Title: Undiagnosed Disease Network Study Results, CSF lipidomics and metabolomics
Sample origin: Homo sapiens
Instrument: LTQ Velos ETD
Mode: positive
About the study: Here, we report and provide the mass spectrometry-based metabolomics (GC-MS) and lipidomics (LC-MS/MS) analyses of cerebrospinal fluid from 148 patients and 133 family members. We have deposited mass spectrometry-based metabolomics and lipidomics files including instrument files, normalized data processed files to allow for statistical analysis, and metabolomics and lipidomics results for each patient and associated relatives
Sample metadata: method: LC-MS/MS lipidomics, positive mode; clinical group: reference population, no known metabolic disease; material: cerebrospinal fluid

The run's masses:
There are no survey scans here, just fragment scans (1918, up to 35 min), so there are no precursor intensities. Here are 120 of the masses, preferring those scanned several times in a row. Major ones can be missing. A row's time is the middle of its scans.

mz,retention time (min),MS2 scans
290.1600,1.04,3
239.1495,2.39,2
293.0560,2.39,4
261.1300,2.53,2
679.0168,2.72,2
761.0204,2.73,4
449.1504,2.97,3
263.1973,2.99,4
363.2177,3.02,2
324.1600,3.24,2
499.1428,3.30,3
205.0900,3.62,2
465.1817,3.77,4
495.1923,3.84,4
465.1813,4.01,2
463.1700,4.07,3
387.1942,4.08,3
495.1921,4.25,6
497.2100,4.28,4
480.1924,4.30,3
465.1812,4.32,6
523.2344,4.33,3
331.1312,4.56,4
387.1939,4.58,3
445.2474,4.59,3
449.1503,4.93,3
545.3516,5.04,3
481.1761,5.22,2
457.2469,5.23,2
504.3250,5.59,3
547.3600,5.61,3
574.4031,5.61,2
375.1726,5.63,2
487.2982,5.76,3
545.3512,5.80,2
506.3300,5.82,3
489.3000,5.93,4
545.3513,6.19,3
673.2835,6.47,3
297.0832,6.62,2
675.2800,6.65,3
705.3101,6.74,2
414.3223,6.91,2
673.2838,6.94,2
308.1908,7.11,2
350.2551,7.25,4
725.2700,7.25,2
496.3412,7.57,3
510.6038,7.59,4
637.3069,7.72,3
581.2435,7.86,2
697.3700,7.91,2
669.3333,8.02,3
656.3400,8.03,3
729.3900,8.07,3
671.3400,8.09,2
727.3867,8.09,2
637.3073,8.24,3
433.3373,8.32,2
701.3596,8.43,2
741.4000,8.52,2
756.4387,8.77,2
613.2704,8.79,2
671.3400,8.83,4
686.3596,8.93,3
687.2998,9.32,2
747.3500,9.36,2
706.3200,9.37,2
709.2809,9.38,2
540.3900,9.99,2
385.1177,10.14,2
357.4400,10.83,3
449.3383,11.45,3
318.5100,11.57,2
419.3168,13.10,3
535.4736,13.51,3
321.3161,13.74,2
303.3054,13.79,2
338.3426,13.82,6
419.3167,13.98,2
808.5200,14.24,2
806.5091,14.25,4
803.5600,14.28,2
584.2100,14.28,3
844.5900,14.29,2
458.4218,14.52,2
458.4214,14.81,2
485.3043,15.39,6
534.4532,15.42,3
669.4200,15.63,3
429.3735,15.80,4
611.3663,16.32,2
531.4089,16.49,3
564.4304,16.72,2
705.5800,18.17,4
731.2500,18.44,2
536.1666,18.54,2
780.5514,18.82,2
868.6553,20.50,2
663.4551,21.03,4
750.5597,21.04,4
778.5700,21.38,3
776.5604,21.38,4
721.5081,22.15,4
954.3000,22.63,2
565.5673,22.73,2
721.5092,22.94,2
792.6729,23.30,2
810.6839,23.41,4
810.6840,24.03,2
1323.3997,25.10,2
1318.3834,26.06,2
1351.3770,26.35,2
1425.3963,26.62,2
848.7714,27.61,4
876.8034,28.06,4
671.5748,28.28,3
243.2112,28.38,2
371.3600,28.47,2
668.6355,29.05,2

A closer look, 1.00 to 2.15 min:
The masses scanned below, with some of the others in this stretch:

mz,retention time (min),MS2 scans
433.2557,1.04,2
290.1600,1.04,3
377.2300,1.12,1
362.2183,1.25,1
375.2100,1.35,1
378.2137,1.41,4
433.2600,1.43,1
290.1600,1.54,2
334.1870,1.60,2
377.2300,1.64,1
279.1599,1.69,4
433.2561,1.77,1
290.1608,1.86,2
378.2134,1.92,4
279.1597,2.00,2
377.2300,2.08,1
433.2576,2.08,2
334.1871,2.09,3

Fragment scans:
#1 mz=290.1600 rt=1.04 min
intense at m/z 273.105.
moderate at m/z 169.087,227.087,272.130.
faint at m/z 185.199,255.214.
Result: Ion formula C13H24NO6+; adduct and structure open. A better scan would help confirm this. Some main peaks are unassigned, so the spectrum may be mixed.

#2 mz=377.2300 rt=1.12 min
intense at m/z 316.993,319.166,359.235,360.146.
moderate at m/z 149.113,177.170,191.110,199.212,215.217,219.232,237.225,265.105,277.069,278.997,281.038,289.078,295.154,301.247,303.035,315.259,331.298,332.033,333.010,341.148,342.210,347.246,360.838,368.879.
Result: Ion formula probably C20H34NaO5+. A better scan would help confirm this. Some main peaks are unassigned, so the spectrum may be mixed.

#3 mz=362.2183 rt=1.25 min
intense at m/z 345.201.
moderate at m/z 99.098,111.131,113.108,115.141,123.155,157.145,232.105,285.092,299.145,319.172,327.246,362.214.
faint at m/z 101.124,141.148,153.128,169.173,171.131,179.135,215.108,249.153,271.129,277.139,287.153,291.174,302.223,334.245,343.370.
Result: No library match. No confident formula. Fragments with one fitting formula: 157.145 C7H17N4+, 113.108 C6H13N2+.

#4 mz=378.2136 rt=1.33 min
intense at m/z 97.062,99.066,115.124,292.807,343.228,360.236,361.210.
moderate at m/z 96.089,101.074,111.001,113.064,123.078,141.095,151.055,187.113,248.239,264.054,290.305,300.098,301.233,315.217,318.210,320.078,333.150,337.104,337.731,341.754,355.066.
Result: Ion formula probably C17H32NO8+. A better scan would help confirm this. Some main peaks are unassigned, so the spectrum may be mixed.

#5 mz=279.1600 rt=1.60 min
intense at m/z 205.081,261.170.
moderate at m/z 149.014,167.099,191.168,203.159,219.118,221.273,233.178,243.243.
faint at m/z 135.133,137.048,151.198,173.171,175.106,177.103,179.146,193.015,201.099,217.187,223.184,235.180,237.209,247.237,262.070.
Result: Ion formula C16H23O4+; adduct and structure open. A better scan would help confirm this. Some main peaks are unassigned, so the spectrum may be mixed.

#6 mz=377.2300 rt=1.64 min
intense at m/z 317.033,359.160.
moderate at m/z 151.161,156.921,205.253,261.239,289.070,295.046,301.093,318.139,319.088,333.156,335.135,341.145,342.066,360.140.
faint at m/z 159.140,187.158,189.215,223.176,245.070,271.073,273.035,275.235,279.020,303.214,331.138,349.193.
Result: Ion formula probably C20H34NaO5+. A better scan would help confirm this. Some main peaks are unassigned, so the spectrum may be mixed.

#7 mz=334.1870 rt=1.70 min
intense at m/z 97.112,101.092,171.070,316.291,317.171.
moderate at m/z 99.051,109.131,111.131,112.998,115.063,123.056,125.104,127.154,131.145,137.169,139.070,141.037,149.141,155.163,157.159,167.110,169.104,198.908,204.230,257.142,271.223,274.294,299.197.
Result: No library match. No confident formula. Fragments with one fitting formula: 157.159 C10H21O+, 123.056 C6H7N2O+.

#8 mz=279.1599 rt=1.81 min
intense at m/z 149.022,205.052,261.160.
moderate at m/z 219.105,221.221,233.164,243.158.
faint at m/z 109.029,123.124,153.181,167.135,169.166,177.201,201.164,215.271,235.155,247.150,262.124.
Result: Ion formula C16H23O4+; adduct and structure open. A better scan would help confirm this. Some main peaks are unassigned, so the spectrum may be mixed.

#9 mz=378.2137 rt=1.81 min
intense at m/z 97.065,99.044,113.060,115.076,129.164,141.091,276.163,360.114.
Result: Ion formula probably C17H32NO8+. A better scan would help confirm this. Confidence 0.70.
Assigned peaks:
m/z 141.091 C8H13O2+
m/z 129.164 C9H21+
m/z 115.076 C6H11O2+
m/z 113.060 C6H9O2+
m/z 99.044 C5H7O2+
m/z 97.065 C6H9O+

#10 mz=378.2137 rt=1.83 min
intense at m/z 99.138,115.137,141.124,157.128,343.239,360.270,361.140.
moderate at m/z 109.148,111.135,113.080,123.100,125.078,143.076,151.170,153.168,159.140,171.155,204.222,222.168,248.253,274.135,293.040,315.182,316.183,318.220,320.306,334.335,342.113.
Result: Ion formula probably C18H28N5O4+. A better scan would help confirm this. Some main peaks are unassigned, so the spectrum may be mixed.

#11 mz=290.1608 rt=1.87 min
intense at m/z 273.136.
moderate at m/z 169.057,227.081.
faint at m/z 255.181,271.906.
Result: Ion formula probably C13H24NO6+. A better scan would help confirm this.

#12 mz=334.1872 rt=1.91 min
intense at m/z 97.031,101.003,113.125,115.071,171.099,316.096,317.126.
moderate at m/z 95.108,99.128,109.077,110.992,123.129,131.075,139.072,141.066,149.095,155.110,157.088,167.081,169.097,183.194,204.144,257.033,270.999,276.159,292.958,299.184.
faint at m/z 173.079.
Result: Ion formula probably C15H28NO7+. A better scan would help confirm this. Some main peaks are unassigned, so the spectrum may be mixed.

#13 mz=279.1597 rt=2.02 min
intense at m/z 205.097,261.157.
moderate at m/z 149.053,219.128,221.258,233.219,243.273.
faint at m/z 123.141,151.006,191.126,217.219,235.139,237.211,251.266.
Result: Ion formula probably C16H23O4+. A better scan would help confirm this. Some main peaks are unassigned, so the spectrum may be mixed.

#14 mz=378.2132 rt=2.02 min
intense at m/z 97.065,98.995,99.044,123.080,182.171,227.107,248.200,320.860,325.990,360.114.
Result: Ion formula probably C17H32NO8+. A better scan would help confirm this. Confidence 0.72.
Assigned peaks:
m/z 123.080 C8H11O+
m/z 99.044 C5H7O2+
m/z 98.995 C3HNO3+•
m/z 97.065 C6H9O+

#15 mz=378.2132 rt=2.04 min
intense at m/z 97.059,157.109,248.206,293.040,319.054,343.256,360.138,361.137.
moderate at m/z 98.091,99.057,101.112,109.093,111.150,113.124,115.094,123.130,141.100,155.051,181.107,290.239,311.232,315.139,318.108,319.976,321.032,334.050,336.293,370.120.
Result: Ion formula probably C17H32NO8+. A better scan would help confirm this. Some main peaks are unassigned, so the spectrum may be mixed.

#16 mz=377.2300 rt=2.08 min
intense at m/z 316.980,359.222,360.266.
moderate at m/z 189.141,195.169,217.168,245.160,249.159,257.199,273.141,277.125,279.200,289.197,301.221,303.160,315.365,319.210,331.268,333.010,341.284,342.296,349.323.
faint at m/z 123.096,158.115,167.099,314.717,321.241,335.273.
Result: Ion formula probably C20H34NaO5+.

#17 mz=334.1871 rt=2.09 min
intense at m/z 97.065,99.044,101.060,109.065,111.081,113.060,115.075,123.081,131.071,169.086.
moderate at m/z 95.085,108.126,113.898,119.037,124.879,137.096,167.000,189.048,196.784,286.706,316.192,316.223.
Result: Likely formula C15H24O7 ([M+NH4]+, ion C15H28NO7+). A better scan would help confirm this. Confidence 0.75.
Assigned peaks:
m/z 169.086 C9H13O3+
m/z 137.096 C9H13O+
m/z 131.071 C6H11O3+
m/z 123.081 C8H11O+
m/z 115.075 C6H11O2+
m/z 113.060 C6H9O2+
m/z 111.081 C7H11O+
m/z 109.065 C7H9O+
m/z 101.060 C5H9O2+
m/z 99.044 C5H7O2+
m/z 97.065 C6H9O+
m/z 95.085 C7H11+

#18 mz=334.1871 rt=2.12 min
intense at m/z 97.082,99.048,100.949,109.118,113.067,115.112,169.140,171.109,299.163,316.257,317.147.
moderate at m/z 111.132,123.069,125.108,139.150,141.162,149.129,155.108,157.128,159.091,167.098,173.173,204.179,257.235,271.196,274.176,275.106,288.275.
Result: Ion formula C15H28NO7+; adduct and structure open. A better scan would help confirm this. Some main peaks are unassigned, so the spectrum may be mixed.

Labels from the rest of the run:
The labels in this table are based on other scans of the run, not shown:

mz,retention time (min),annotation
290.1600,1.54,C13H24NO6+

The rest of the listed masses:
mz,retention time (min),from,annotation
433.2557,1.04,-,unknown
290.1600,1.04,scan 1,probably C13H24NO6+ (the spectrum may be mixed)
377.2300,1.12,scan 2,tentatively C20H34NaO5+ (the spectrum may be mixed)
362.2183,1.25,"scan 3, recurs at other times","unknown (perhaps background, or a peak's tail)"
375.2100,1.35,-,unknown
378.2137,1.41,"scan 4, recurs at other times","tentatively C17H32NO8+ (the spectrum may be mixed) (perhaps background, or a peak's tail)"
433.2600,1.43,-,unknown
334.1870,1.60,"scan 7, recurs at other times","unknown (perhaps background, or a peak's tail)"
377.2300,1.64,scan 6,tentatively C20H34NaO5+ (the spectrum may be mixed)
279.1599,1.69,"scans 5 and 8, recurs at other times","probably C16H23O4+ (the spectrum may be mixed) (perhaps background, or a peak's tail)"
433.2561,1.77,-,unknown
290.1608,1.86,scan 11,tentatively C13H24NO6+
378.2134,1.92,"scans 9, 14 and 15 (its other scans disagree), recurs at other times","tentatively C17H32NO8+ (perhaps background, or a peak's tail)"
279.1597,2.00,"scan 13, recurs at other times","tentatively C16H23O4+ (the spectrum may be mixed) (perhaps background, or a peak's tail)"
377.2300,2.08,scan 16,tentatively C20H34NaO5+
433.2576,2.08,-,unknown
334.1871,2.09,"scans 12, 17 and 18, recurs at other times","probably C15H24O7 [M+NH4]+ (perhaps background, or a peak's tail)"